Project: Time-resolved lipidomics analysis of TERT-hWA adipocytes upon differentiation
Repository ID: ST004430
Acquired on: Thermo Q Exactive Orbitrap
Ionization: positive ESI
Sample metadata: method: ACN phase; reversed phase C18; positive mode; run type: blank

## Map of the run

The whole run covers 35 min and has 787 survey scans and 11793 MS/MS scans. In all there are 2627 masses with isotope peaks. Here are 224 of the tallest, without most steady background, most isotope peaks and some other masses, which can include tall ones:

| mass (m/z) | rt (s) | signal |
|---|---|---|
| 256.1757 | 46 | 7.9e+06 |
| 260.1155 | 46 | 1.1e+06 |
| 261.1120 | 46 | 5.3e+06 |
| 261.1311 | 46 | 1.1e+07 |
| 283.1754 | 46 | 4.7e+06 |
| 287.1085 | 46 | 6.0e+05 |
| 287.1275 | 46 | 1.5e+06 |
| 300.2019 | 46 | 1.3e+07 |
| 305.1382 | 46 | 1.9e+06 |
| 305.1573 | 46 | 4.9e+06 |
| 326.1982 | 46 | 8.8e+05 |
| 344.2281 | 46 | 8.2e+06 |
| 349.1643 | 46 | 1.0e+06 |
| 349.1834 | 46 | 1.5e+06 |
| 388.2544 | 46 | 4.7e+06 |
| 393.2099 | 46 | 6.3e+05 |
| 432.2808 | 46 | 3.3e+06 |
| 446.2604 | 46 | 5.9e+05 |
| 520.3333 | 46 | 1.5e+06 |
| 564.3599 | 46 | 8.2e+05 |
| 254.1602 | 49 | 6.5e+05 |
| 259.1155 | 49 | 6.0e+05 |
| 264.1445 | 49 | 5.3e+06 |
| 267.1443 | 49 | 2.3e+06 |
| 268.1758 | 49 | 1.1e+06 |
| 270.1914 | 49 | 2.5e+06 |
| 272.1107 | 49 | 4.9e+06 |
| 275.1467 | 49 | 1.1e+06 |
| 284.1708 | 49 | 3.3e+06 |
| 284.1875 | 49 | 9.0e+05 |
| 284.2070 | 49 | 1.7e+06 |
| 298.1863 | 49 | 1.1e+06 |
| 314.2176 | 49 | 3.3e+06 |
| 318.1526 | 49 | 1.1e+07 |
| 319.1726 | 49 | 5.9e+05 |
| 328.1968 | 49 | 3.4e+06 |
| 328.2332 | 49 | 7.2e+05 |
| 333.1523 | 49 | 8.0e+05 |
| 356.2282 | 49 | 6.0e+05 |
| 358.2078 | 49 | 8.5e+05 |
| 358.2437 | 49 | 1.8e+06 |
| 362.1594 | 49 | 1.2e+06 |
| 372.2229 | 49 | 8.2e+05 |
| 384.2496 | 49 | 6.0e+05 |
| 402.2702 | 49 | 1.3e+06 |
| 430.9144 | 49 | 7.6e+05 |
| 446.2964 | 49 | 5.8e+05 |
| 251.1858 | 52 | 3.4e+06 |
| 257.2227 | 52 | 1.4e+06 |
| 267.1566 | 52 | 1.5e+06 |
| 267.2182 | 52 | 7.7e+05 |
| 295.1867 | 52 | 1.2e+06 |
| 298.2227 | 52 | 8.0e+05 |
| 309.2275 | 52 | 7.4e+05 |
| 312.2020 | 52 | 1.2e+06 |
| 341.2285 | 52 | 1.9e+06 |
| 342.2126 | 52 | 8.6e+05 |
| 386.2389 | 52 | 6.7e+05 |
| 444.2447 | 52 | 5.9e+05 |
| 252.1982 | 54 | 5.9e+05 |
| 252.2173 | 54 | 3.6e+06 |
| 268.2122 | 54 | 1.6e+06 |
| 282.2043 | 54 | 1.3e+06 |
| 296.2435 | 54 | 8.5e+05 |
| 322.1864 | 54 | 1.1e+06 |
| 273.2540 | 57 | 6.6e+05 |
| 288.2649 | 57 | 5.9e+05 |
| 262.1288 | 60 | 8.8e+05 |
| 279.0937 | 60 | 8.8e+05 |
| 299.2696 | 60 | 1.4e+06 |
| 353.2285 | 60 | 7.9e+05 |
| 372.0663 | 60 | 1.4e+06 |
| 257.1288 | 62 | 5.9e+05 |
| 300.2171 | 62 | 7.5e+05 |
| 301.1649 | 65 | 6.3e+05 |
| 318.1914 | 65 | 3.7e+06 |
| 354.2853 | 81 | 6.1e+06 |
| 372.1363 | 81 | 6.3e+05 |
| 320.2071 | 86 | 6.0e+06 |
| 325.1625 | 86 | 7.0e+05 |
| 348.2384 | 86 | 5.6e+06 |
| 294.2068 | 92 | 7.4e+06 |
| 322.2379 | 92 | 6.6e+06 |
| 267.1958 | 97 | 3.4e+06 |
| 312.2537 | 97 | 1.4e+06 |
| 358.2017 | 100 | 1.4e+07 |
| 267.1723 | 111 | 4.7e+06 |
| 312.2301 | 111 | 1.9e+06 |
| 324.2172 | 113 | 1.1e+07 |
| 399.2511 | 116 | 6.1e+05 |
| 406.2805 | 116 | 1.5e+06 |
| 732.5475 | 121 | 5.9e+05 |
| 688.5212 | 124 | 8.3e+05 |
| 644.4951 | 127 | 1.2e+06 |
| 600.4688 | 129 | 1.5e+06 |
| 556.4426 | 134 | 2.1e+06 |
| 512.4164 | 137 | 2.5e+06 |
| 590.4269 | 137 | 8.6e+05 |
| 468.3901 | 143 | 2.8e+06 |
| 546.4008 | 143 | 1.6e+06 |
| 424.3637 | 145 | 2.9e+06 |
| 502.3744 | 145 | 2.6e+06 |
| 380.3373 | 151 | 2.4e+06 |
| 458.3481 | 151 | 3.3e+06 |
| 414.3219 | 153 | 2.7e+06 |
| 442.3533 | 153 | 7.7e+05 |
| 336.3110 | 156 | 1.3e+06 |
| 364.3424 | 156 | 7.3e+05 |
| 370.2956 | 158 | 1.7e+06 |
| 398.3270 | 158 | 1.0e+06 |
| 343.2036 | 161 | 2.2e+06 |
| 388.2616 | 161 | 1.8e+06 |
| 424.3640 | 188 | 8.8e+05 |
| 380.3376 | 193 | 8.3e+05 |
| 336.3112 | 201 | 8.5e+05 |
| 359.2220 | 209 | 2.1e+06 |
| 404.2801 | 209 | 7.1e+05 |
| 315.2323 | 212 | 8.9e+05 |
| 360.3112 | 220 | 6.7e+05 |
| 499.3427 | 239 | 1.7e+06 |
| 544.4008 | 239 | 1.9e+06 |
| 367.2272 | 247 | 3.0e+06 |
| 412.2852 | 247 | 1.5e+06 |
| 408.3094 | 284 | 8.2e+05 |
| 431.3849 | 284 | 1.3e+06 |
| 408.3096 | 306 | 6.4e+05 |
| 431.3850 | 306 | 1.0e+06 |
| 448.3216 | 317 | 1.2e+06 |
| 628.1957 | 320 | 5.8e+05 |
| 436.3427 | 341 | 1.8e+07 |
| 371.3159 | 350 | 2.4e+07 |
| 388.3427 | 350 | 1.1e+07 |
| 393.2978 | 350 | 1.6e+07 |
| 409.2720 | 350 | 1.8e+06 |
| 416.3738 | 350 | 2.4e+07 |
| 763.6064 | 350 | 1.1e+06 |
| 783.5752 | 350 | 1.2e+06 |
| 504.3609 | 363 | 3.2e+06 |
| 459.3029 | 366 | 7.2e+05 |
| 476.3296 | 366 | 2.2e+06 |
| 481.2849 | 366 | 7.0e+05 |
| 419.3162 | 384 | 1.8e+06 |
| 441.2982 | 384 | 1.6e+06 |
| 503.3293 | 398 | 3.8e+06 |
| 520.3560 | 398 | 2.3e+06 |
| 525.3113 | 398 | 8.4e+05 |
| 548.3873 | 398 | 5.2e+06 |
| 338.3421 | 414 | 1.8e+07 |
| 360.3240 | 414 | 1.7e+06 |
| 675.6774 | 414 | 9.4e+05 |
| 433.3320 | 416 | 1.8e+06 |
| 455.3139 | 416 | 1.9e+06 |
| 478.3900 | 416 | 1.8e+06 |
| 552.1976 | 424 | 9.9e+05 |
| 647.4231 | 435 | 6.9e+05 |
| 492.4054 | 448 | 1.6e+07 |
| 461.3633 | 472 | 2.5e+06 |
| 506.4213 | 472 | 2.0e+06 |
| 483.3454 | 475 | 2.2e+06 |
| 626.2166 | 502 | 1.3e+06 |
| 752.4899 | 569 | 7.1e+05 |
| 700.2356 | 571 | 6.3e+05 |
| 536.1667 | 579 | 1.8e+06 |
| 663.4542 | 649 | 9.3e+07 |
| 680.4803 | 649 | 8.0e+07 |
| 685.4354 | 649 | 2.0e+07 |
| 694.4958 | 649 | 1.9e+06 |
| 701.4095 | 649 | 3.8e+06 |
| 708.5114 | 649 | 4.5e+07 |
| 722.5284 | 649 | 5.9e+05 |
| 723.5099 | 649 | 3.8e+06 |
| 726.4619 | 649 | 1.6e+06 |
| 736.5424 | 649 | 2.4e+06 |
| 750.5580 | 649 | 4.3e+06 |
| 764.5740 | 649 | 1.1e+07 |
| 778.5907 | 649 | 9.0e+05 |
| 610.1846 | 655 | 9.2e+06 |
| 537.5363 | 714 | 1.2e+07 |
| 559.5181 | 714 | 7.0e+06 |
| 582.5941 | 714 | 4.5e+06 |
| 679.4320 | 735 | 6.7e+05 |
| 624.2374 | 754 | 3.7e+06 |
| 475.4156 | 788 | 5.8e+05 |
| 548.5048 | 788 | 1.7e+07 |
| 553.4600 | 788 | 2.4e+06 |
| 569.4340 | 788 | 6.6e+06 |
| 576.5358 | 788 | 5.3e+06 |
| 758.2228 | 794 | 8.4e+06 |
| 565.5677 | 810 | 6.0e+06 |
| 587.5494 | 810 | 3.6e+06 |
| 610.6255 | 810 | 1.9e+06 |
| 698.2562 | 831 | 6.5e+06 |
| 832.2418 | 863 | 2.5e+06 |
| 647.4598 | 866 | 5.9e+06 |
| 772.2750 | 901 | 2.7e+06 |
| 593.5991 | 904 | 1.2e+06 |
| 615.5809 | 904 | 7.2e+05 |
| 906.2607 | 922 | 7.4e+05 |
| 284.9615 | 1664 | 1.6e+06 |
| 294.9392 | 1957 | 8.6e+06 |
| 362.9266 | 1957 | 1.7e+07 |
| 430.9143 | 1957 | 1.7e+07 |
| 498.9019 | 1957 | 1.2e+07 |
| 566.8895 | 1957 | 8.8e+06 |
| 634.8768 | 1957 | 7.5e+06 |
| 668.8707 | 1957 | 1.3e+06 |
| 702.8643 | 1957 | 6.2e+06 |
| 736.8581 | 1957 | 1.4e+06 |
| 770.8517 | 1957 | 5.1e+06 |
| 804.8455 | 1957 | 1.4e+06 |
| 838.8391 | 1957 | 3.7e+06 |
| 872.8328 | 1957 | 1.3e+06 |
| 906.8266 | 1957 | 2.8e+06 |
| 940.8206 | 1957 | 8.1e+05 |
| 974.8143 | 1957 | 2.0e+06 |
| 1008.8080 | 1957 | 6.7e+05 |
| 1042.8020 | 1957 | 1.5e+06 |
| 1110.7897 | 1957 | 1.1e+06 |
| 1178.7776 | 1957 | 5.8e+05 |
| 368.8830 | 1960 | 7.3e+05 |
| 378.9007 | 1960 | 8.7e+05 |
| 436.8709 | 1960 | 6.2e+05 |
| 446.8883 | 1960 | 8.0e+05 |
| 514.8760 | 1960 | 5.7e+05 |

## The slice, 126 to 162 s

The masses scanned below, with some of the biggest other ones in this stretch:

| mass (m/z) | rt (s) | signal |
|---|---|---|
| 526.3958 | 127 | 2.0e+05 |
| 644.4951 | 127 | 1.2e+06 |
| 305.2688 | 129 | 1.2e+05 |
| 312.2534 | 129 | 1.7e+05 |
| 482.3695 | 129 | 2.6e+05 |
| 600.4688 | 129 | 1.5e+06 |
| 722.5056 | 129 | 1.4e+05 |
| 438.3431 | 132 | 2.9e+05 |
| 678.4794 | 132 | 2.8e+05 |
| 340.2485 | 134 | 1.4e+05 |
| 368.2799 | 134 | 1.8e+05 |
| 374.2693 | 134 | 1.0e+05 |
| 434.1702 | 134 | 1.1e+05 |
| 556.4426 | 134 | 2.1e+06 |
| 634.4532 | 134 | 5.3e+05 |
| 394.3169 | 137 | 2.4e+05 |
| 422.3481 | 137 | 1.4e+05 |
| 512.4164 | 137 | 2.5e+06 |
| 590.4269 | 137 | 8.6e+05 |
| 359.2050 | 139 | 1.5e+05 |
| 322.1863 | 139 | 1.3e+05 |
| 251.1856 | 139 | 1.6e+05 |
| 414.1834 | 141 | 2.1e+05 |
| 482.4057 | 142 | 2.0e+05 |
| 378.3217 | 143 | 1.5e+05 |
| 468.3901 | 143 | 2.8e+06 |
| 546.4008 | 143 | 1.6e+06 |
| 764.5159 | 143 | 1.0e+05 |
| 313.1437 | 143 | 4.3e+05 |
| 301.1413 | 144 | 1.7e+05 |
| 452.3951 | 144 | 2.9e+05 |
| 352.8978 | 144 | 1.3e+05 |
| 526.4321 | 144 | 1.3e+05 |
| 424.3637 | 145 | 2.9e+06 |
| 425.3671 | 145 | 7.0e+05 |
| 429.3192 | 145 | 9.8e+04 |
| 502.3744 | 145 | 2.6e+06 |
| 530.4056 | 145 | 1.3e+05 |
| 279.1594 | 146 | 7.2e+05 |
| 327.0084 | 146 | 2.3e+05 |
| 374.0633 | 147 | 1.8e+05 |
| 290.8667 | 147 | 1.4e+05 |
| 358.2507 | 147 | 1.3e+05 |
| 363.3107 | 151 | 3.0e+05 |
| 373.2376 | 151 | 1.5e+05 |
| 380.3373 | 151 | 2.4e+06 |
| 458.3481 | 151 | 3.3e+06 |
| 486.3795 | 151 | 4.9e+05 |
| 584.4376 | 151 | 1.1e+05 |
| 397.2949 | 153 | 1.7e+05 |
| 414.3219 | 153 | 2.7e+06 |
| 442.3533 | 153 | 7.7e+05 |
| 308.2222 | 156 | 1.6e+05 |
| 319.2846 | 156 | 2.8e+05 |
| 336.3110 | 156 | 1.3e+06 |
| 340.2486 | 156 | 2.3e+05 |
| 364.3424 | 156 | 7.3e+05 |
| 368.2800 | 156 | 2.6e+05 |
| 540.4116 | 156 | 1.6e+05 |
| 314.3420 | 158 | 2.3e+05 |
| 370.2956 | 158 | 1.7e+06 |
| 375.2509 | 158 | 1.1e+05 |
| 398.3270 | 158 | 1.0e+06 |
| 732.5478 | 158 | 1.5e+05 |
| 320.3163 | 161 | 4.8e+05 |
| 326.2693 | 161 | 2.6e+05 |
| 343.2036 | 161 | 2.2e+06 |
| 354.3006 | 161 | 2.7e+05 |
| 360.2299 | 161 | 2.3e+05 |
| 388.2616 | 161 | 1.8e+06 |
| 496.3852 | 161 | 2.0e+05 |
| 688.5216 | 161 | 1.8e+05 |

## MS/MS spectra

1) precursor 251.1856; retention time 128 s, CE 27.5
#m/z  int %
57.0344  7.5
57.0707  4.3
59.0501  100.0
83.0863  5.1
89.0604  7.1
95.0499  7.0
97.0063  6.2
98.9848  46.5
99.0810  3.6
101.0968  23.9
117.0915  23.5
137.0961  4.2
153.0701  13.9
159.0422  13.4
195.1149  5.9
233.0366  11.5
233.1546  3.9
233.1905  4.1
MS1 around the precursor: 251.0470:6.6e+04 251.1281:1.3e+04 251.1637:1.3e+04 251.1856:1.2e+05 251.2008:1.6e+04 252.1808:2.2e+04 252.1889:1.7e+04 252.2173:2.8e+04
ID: Fragment formulas: 117.0915 C6H13O2+, 101.0968 C6H13O+, 59.0501 C3H7O+, 57.0344 C3H5O+. Ion C12H27O5+, likely [M+H]+ of C12H26O5; structure open. Likely class: Organooxygen compounds.
Ranked candidates for C12H26O5 [M+H]+:
Tetrapropylene glycol, CC(O)COC(C)COC(C)COC(C)CO (0.31)
1-[2-[2-(2-hydroxypropoxy)propoxy]propoxy]propan-2-ol, CC(O)COCC(C)OCC(C)OCC(C)O (0.06)
3-[3-[3-(3-hydroxypropoxy)propoxy]propoxy]propan-1-ol, OCCCOCCCOCCCOCCCO (0.05)
CC(O)COC(C)COCC(C)OCC(C)O (0.03)
none of these (0.55)

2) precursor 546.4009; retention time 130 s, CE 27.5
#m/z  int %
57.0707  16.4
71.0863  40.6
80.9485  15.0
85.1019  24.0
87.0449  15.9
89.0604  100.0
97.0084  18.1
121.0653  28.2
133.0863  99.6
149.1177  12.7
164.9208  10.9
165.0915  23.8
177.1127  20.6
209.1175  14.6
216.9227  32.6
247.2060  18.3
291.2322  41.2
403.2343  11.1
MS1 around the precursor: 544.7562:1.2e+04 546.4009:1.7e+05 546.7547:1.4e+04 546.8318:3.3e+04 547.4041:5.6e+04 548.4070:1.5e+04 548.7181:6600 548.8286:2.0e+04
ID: Ion C29H56NO8+, likely [M+NH4]+ of C29H52O8; structure open. Likely class: Phenol ethers.
Ranked candidates for C29H52O8 [M+NH4]+:
CCCCCCCCCc1ccc(OCCOCCOCCOCCOCCOCCOCCO)cc1 (0.49)
CCCCCCC(C)(C)c1ccc(OCCOCCOCCOCCOCCOCCOCCO)cc1 (0.06)
CCC(C)CCC(CC)c1ccc(OCCOCCOCCOCCOCCOCCOCCO)cc1 (0.05)
CC(C)CCCCCCc1ccc(OCCOCCOCCOCCOCCOCCOCCO)cc1 (0.03)
none of these (0.37)

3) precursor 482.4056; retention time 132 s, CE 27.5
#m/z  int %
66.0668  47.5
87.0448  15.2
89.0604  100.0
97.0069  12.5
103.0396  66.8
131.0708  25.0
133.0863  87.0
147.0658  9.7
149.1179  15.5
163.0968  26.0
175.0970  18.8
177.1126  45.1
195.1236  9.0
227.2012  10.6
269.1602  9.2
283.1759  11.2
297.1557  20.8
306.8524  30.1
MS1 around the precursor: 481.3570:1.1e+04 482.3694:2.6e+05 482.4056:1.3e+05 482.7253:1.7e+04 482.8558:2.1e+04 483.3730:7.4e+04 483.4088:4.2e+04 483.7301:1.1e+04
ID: Peaks explained: 175.0970 C8H15O4+, 163.0968 C7H15O4+, 149.1179 C7H17O3+, 131.0708 C6H11O3+, 103.0396 C4H7O3+, 87.0448 C4H7O2+. Tentative composition C25H56NO7+. The spectrum may be mixed.
Ranked candidates for C25H52O7 [M+NH4]+:
CCCCCCCCCCCCCOCCOCCOCCOCCOCCOCCO (0.26)
CCCCCCCCCCCC(C)OCCOCCOCCOCCOCCOCCO (in silico) (0.03)
none of these (0.71)

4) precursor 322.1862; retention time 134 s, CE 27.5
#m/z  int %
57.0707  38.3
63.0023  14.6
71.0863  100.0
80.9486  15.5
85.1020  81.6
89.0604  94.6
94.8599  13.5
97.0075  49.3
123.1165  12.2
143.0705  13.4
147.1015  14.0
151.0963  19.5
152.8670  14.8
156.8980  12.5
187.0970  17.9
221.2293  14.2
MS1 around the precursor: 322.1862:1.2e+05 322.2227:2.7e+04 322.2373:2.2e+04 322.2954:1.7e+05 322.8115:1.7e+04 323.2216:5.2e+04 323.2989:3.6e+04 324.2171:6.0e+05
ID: Tentative composition C14H28NO7+. The spectrum may be mixed.

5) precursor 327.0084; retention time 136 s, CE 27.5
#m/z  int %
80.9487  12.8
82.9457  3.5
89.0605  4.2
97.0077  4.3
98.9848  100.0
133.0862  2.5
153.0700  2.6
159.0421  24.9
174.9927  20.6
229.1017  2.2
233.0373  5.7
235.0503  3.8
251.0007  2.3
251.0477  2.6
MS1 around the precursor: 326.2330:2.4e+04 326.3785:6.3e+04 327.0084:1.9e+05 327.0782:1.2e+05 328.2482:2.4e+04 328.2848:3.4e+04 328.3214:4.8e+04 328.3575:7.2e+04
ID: Tentative composition C9H19Cl3O4P+. The spectrum may be mixed.

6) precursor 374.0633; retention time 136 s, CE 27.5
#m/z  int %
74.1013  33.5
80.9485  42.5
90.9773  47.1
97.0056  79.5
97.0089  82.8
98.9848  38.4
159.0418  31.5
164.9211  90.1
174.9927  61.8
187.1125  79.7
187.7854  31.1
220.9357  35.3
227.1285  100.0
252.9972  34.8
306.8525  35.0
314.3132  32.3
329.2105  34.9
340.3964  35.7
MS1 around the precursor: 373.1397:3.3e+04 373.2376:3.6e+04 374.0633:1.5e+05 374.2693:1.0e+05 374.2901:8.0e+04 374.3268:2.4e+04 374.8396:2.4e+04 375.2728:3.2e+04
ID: Reads as inorganic or metal-containing ion. A better scan would help confirm this. The spectrum may be mixed.

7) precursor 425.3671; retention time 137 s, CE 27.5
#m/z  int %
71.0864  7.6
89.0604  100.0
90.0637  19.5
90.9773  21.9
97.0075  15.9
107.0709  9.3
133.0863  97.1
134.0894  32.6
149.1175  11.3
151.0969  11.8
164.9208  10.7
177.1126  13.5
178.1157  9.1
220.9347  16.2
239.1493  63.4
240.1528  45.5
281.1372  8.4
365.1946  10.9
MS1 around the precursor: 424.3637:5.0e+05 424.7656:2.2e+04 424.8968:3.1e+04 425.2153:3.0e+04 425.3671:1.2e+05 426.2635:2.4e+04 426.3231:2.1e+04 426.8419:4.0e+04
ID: Tentatively Laureth-5, CCCCCCCCCCCCOCCOCCOCCOCCOCCO or a related isomer (C22H46O6, [M+NH4]+). Likely class: Organooxygen compounds. The selected precursor is its M+1 isotope peak.

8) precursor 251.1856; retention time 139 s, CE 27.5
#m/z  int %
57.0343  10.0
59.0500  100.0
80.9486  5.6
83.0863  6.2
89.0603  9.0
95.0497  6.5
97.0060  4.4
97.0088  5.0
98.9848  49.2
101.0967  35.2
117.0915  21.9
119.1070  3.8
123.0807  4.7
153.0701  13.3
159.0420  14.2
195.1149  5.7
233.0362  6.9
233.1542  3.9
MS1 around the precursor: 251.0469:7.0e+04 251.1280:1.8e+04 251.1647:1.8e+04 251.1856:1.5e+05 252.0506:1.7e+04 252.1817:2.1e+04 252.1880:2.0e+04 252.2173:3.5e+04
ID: Ion C12H27O5+, likely [M+H]+ of C12H26O5; structure open. Likely class: Organooxygen compounds.
Ranked candidates for C12H26O5 [M+H]+:
Tetrapropylene glycol, CC(O)COC(C)COC(C)COC(C)CO (0.31)
1-[2-[2-(2-hydroxypropoxy)propoxy]propoxy]propan-2-ol, CC(O)COCC(C)OCC(C)OCC(C)O (0.06)
3-[3-[3-(3-hydroxypropoxy)propoxy]propoxy]propan-1-ol, OCCCOCCCOCCCOCCCO (0.05)
CC(O)COC(C)COCC(C)OCC(C)O (0.03)
none of these (0.55)

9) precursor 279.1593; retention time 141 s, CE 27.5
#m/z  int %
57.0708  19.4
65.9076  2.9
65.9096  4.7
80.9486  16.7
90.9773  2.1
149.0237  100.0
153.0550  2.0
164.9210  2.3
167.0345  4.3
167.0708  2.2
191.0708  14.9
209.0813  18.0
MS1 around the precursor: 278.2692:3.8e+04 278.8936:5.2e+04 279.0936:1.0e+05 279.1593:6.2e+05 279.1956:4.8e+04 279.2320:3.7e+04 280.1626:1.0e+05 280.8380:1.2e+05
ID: Ion C16H23O4+, likely [M+H]+ of C16H22O4; structure open. Likely class: Benzene and substituted derivatives.
Ranked candidates for C16H22O4 [M+H]+:
2-O-pentan-2-yl 1-O-propyl benzene-1,2-dicarboxylate, CCCOC(=O)c1ccccc1C(=O)OC(C)CCC (0.05)
Dibutyl phthalate, CCCCOC(=O)c1ccccc1C(=O)OCCCC (0.04)
Diisobutyl phthalate, CC(C)COC(=O)c1ccccc1C(=O)OCC(C)C (0.03)
none of these (0.88)

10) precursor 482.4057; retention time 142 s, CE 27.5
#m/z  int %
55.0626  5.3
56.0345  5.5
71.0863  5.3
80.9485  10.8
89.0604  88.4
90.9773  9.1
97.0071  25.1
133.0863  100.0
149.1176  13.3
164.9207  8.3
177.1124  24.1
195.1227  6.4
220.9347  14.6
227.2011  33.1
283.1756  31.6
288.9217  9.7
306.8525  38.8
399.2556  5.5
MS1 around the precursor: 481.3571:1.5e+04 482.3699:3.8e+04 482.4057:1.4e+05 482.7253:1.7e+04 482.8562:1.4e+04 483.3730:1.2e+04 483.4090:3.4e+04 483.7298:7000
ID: Ion C25H56NO7+, likely [M+NH4]+ of C25H52O7; structure open. Likely class: Organooxygen compounds.
Ranked candidates for C25H52O7 [M+NH4]+:
CCCCCCCCCCCCCOCCOCCOCCOCCOCCOCCO (0.29)
CC(C)CCCCCCCCCCOCCOCCOCCOCCOCCOCCO (0.04)
CCCCCCCCCCCC(C)OCCOCCOCCOCCOCCOCCO (in silico) (0.04)
none of these (0.63)

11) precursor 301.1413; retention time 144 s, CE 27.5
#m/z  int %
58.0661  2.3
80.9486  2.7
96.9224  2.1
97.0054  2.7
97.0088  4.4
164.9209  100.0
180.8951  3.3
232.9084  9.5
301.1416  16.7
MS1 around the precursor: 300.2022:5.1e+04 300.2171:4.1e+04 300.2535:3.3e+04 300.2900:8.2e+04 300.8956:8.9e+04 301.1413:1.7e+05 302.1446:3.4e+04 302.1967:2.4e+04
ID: Ion formula C16H22NaO4+; adduct and structure open. This ion alone may not settle the call. Some main peaks are unassigned, so the spectrum may be mixed.

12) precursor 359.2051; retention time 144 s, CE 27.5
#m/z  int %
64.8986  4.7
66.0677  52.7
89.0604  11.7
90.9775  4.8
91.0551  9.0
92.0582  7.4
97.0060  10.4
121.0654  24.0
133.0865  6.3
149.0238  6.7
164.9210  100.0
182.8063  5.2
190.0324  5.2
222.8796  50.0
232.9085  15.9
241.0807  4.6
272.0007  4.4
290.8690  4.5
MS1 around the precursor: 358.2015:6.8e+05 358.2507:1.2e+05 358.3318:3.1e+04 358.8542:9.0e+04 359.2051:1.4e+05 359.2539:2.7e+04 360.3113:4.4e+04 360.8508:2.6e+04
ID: Ion formula C21H28NO4+; adduct and structure open. The selected precursor is its M+1 isotope peak. The spectrum may be mixed.

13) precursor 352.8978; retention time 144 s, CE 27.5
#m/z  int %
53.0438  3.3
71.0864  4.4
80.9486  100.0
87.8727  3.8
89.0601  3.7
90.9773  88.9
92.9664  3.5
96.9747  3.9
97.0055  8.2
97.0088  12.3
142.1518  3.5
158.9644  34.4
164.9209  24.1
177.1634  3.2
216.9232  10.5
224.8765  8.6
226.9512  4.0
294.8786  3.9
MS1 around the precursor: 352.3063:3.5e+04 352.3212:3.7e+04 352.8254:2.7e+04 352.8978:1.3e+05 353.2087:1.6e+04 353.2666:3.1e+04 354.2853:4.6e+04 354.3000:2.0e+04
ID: Reads as inorganic or metal-containing ion.

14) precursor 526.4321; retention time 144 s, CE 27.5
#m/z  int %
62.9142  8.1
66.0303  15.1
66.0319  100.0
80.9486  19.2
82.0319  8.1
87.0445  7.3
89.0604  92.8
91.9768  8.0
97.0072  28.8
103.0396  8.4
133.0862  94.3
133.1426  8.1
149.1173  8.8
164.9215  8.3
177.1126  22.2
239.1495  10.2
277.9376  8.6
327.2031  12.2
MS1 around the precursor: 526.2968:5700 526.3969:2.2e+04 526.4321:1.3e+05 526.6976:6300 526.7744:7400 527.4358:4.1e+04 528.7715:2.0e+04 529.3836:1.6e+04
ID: Ion C27H60NO8+, likely [M+NH4]+ of C27H56O8; structure open. Likely class: Organooxygen compounds.
Ranked candidates for C27H56O8 [M+NH4]+:
CCCCCCCCCCCCCOCCOCCOCCOCCOCCOCCOCCO (0.26)
none of these (0.74)

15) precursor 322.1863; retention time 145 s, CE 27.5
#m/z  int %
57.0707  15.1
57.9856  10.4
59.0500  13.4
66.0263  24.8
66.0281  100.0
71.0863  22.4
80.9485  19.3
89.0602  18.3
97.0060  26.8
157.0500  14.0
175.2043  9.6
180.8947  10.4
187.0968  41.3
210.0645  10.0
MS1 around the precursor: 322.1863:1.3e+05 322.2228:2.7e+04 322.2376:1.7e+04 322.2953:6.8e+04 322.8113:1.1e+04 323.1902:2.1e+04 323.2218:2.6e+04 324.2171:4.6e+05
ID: Tentative composition C14H28NO7+. The call may need more than this one scan. Some main peaks are unassigned, so the spectrum may be mixed. The spectrum may be mixed.

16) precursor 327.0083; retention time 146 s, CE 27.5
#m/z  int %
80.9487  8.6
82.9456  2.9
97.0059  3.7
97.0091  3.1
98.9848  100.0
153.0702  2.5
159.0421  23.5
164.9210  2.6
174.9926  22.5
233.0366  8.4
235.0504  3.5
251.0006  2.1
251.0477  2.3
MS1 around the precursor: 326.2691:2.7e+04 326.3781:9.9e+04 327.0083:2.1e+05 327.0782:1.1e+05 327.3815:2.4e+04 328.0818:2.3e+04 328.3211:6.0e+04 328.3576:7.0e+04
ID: Tentative composition C9H19Cl3O4P+.

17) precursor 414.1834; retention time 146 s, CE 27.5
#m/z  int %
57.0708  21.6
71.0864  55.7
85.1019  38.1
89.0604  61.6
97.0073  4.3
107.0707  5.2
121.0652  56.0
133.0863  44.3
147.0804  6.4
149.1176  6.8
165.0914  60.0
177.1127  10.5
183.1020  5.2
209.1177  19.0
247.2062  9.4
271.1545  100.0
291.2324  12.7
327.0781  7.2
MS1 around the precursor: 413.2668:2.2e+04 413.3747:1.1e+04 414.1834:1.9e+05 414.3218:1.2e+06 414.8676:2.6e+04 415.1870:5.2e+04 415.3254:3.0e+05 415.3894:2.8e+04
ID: Small ions: 165.0914 C10H13O2+, 149.1176 C7H17O3+, 133.0863 C6H13O3+, 121.0652 C8H9O+, 89.0604 C4H9O2+. The spectrum may be mixed.

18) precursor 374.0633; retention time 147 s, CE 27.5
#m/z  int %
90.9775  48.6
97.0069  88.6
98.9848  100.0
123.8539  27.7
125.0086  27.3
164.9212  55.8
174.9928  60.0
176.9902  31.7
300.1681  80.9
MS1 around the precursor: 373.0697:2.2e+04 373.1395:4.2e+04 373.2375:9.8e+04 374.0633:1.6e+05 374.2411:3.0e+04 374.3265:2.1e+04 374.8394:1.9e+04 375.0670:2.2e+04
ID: Reads as inorganic or metal-containing ion. A better scan would help confirm this.

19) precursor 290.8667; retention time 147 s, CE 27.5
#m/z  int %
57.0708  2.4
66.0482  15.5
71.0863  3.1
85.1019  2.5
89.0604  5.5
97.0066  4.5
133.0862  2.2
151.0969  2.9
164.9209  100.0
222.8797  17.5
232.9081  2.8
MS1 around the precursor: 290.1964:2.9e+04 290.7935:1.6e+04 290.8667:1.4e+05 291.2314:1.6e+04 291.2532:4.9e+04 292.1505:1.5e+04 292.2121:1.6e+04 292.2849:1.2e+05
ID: Reads as inorganic or metal-containing ion.

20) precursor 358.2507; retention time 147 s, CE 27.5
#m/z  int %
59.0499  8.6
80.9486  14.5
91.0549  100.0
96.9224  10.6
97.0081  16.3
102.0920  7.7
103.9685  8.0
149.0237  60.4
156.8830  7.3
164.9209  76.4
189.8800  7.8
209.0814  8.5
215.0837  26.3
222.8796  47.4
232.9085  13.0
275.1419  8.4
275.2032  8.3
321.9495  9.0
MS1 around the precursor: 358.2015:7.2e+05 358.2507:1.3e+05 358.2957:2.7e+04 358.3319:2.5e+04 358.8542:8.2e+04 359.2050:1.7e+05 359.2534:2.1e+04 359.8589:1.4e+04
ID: Small ions: 102.0920 C5H12NO+, 91.0549 C7H7+. The spectrum may be mixed.

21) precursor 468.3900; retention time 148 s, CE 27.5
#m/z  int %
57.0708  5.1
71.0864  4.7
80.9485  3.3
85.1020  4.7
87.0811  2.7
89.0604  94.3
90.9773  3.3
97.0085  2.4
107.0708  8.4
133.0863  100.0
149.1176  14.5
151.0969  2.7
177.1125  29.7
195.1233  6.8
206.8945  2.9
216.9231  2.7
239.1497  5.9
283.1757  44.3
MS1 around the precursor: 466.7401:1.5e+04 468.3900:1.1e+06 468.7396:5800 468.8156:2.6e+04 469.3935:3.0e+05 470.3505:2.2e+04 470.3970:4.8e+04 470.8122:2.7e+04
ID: Ion C24H54NO7+, likely [M+NH4]+ of C24H50O7; structure open.
Ranked candidates for C24H50O7 [M+NH4]+:
Hexaethylene glycol monododecyl ether, CCCCCCCCCCCCOCCOCCOCCOCCOCCOCCO (0.20)
none of these (0.80)

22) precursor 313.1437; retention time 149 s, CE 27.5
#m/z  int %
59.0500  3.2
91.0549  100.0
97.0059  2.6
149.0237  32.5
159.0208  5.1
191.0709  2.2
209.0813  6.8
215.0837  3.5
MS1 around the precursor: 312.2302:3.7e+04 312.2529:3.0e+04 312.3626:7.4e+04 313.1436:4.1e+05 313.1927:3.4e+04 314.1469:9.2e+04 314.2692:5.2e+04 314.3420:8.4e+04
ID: [M+H]+ of C19H20O4; probably Benzyl butyl phthalate, CCCCOC(=O)c1ccccc1C(=O)OCc1ccccc1 or a near isomer. Likely class: Benzene and substituted derivatives.

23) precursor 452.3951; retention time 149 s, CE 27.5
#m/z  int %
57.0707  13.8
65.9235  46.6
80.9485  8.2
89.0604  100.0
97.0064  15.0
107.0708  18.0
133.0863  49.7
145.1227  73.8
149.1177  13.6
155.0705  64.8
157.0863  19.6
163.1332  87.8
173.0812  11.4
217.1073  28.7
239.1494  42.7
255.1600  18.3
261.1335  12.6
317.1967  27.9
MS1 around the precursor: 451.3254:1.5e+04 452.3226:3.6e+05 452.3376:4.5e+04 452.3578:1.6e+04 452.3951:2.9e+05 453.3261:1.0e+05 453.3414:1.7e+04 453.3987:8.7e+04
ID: Fragments: 163.1332 C8H19O3+, 155.0705 C8H11O3+, 145.1227 C8H17O2+. Ion C24H54NO6+, likely [M+NH4]+ of C24H50O6; structure open. The spectrum may be mixed.
Ranked candidates for C24H50O6 [M+NH4]+:
CCCCCCCCCCCCCCOCCOCCOCCOCCOCCO (0.19)
CCCCCCCCCCOCCOCCOCCOCCOCCOCCCC (0.09)
none of these (0.72)

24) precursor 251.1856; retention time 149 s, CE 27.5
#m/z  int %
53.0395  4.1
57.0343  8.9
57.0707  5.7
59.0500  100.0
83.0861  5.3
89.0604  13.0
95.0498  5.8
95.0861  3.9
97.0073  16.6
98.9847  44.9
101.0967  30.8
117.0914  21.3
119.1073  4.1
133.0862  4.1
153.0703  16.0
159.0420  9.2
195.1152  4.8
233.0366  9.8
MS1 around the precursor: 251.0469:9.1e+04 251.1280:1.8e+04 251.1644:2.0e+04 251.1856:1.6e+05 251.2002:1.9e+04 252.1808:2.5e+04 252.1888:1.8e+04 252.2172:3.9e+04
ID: Fragments: 117.0914 C6H13O2+, 101.0967 C6H13O+, 59.0500 C3H7O+. Ion C12H27O5+, likely [M+H]+ of C12H26O5; structure open. Likely class: Organooxygen compounds.
Ranked candidates for C12H26O5 [M+H]+:
Tetrapropylene glycol, CC(O)COC(C)COC(C)COC(C)CO (0.31)
1-[2-[2-(2-hydroxypropoxy)propoxy]propoxy]propan-2-ol, CC(O)COCC(C)OCC(C)OCC(C)O (0.06)
3-[3-[3-(3-hydroxypropoxy)propoxy]propoxy]propan-1-ol, OCCCOCCCOCCCOCCCO (0.05)
CC(O)COC(C)COCC(C)OCC(C)O (0.03)
none of these (0.55)

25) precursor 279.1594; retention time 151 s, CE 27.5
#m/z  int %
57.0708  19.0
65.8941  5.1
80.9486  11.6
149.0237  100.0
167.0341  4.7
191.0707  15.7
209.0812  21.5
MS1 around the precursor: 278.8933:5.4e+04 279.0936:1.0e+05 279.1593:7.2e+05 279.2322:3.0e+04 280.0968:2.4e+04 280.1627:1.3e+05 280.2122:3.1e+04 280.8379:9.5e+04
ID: Ion C16H23O4+, likely [M+H]+ of C16H22O4; structure open. Likely class: Benzene and substituted derivatives.
Ranked candidates for C16H22O4 [M+H]+:
2-O-pentan-2-yl 1-O-propyl benzene-1,2-dicarboxylate, CCCOC(=O)c1ccccc1C(=O)OC(C)CCC (0.06)
Dibutyl phthalate, CCCCOC(=O)c1ccccc1C(=O)OCCCC (0.04)
Diisobutyl phthalate, CC(C)COC(=O)c1ccccc1C(=O)OCC(C)C (0.03)
none of these (0.87)

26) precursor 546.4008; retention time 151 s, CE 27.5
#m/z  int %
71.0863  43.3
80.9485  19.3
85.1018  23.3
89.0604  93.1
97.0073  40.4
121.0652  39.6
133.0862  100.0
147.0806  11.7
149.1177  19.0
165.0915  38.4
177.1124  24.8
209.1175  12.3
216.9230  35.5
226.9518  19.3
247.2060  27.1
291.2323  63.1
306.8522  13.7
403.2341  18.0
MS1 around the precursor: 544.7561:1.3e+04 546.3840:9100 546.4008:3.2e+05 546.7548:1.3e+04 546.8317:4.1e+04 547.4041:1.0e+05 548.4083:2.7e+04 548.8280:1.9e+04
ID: Ion C29H56NO8+, likely [M+NH4]+ of C29H52O8; structure open. Likely class: Phenol ethers.
Ranked candidates for C29H52O8 [M+NH4]+:
CCCCCCCCCc1ccc(OCCOCCOCCOCCOCCOCCOCCO)cc1 (0.49)
CCCCCCC(C)(C)c1ccc(OCCOCCOCCOCCOCCOCCOCCO)cc1 (0.06)
CCC(C)CCC(CC)c1ccc(OCCOCCOCCOCCOCCOCCOCCO)cc1 (0.05)
CC(C)CCCCCCc1ccc(OCCOCCOCCOCCOCCOCCOCCO)cc1 (0.03)
none of these (0.37)

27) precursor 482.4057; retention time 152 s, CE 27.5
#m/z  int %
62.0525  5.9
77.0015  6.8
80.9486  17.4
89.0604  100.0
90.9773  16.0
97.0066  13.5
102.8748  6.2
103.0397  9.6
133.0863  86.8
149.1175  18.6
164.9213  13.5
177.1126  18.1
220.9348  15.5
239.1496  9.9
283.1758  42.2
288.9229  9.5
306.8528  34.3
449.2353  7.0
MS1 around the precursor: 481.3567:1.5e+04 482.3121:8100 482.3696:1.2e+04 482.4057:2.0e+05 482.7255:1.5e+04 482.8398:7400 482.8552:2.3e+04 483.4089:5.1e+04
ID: Ion C25H56NO7+, likely [M+NH4]+ of C25H52O7; structure open. Likely class: Organooxygen compounds.
Ranked candidates for C25H52O7 [M+NH4]+:
CCCCCCCCCCCCCOCCOCCOCCOCCOCCOCCO (0.29)
CC(C)CCCCCCCCCCOCCOCCOCCOCCOCCOCCO (0.04)
CCCCCCCCCCCC(C)OCCOCCOCCOCCOCCOCCO (in silico) (0.04)
none of these (0.63)

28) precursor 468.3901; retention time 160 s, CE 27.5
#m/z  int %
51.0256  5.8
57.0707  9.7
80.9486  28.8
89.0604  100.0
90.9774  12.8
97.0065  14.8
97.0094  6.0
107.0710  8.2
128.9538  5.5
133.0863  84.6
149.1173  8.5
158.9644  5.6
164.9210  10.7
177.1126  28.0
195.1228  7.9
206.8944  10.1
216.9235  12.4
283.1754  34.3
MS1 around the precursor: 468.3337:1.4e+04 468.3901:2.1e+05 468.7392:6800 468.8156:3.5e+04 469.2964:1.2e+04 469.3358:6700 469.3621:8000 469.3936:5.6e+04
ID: Ion C24H54NO7+, likely [M+NH4]+ of C24H50O7; structure open. Likely class: Organooxygen compounds.
Ranked candidates for C24H50O7 [M+NH4]+:
Hexaethylene glycol monododecyl ether, CCCCCCCCCCCCOCCOCCOCCOCCOCCOCCO (0.20)
none of these (0.80)

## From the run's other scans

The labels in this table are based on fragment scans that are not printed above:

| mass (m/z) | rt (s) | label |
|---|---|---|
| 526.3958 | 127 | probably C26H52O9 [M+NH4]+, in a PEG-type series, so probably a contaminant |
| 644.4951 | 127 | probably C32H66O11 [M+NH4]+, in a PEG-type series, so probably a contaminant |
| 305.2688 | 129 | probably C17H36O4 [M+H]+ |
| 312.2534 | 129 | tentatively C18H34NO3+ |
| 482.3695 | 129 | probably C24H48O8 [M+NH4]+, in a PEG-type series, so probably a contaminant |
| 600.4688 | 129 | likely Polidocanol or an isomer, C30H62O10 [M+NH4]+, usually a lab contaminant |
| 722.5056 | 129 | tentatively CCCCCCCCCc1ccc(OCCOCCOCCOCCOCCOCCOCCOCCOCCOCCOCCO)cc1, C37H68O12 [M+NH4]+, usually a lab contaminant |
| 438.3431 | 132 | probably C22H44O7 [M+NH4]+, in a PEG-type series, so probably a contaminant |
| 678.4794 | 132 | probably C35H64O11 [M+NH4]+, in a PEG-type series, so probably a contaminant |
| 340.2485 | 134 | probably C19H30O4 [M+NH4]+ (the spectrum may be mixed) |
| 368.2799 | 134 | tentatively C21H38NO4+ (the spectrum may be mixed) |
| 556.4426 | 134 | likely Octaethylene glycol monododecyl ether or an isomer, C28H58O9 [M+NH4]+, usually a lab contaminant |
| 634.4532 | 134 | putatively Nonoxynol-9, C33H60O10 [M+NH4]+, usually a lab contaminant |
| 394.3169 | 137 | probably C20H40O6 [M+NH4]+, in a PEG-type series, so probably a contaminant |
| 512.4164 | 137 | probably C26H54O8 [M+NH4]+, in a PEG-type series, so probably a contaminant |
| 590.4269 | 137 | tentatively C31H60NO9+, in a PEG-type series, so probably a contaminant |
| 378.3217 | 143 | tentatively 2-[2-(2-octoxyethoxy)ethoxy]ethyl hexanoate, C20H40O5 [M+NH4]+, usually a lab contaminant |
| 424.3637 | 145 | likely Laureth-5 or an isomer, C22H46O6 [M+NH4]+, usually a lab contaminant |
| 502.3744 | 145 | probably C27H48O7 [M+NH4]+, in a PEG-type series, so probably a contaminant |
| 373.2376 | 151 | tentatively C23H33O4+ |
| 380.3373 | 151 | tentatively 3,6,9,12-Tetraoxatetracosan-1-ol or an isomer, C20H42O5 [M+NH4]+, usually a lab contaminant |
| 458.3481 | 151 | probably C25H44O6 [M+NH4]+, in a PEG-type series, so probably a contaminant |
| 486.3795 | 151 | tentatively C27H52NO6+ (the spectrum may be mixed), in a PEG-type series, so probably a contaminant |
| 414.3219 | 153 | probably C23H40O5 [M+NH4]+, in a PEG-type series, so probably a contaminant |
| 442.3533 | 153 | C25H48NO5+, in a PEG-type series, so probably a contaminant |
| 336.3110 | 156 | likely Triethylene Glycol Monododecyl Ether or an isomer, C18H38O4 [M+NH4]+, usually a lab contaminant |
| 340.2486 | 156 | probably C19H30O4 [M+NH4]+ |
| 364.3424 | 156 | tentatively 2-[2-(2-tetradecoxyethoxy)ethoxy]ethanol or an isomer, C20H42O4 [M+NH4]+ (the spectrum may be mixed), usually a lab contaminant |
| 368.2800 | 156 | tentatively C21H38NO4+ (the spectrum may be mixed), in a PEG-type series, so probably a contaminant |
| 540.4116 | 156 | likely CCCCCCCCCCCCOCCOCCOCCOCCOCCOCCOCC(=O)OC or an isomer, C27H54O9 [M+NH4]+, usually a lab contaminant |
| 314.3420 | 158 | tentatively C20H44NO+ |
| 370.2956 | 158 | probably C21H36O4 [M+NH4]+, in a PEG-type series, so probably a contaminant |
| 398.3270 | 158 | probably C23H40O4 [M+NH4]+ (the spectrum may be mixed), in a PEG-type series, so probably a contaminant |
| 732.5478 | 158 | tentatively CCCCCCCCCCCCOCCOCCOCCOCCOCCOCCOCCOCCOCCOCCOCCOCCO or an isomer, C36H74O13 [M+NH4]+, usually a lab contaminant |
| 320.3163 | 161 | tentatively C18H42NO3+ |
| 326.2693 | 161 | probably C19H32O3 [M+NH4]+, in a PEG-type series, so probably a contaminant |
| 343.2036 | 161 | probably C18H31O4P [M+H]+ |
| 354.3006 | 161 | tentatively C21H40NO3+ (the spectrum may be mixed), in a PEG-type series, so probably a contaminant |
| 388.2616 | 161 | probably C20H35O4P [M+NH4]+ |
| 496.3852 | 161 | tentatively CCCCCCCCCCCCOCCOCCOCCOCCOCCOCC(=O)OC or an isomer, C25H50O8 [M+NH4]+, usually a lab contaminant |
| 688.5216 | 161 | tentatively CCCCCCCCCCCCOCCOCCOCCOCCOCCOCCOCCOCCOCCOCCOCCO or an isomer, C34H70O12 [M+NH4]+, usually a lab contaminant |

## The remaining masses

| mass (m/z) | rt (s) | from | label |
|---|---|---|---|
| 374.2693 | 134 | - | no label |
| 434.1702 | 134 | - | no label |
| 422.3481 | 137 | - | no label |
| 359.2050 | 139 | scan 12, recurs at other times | perhaps an isotope peak of C21H28NO4+ (perhaps background, or a peak's tail) |
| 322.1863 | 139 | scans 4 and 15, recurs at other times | tentatively C14H28NO7+ (the spectrum may be mixed) (perhaps background, or a peak's tail) |
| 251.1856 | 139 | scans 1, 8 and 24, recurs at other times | probably C12H26O5 [M+H]+ (perhaps background, or a peak's tail) |
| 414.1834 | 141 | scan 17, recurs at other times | no label (perhaps background, or a peak's tail) |
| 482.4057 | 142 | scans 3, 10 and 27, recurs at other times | probably C25H52O7 [M+NH4]+ (perhaps background, or a peak's tail) |
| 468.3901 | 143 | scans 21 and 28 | probably C24H50O7 [M+NH4]+, in a PEG-type series, so probably a contaminant |
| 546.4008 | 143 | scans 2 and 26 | probably C29H52O8 [M+NH4]+, in a PEG-type series, so probably a contaminant |
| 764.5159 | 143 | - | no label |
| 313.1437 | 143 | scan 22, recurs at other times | likely Benzyl butyl phthalate or an isomer, C19H20O4 [M+H]+, usually a lab contaminant (perhaps background, or a peak's tail) |
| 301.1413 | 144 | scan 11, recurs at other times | probably C16H22NaO4+ (the spectrum may be mixed) (perhaps background, or a peak's tail) |
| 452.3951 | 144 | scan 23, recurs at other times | probably C24H50O6 [M+NH4]+ (the spectrum may be mixed) (perhaps background, or a peak's tail) |
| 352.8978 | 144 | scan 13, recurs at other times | probably an inorganic or metal-containing ion (perhaps background, or a peak's tail) |
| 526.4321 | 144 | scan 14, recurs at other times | probably C27H56O8 [M+NH4]+ (perhaps background, or a peak's tail) |
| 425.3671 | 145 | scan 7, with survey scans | probably an isotope peak of 424.3637 |
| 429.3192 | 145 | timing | probably [M+Na]+ of the molecule that gives 424.3637 (likely Laureth-5 or an isomer), usually a lab contaminant |
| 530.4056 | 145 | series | likely a PEG-type polymer or detergent, in a series 44.026 Da apart in neutral mass |
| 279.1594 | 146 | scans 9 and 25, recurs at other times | probably C16H22O4 [M+H]+ (perhaps background, or a peak's tail) |
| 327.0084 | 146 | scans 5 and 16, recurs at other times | tentatively C9H19Cl3O4P+ (the spectrum may be mixed) (perhaps background, or a peak's tail) |
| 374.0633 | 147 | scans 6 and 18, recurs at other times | probably an inorganic or metal-containing ion (perhaps background, or a peak's tail) |
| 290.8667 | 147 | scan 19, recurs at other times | probably an inorganic or metal-containing ion (perhaps background, or a peak's tail) |
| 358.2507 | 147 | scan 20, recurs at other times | no label (perhaps background, or a peak's tail) |
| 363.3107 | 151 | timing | probably [M+H]+ of the molecule that gives 380.3373 (tentatively 3,6,9,12-Tetraoxatetracosan-1-ol or an isomer), usually a lab contaminant |
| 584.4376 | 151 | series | likely a PEG-type polymer or detergent, in a series 44.026 Da apart in neutral mass |
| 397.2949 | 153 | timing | probably [M+H]+ of the molecule that gives 414.3219 (C23H40O5), in a PEG-type series, so probably a contaminant |
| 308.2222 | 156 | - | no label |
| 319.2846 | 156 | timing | probably [M+H]+ of the molecule that gives 336.3110 (likely Triethylene Glycol Monododecyl Ether or an isomer), usually a lab contaminant |
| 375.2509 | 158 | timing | probably [M+Na]+ of the molecule that gives 370.2956 (C21H36O4), in a PEG-type series, so probably a contaminant |
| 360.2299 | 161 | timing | probably [M+NH4]+ of the molecule that gives 343.2036 (C18H31O4P) |

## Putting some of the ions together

- At 145 s, 2 masses probably come from one molecule, likely Laureth-5 or an isomer (C22H46O6), usually a lab contaminant: 424.3637 [M+NH4]+ and 429.3192 [M+Na]+.
- At 151 s, 2 masses probably come from one molecule, tentatively 3,6,9,12-Tetraoxatetracosan-1-ol or an isomer (C20H42O5), usually a lab contaminant: 380.3373 [M+NH4]+ and 363.3107 [M+H]+.
- At 153 s, 2 masses probably come from one molecule, C23H40O5, in a PEG-type series, so probably a contaminant: 414.3219 [M+NH4]+ and 397.2949 [M+H]+.
- At 156 s, 2 masses probably come from one molecule, likely Triethylene Glycol Monododecyl Ether or an isomer (C18H38O4), usually a lab contaminant: 336.3110 [M+NH4]+ and 319.2846 [M+H]+.
- At 158 s, 2 masses probably come from one molecule, C21H36O4, in a PEG-type series, so probably a contaminant: 370.2956 [M+NH4]+ and 375.2509 [M+Na]+.
- At 161 s, 2 masses probably come from one molecule, C18H31O4P: 343.2036 [M+H]+ and 360.2299 [M+NH4]+.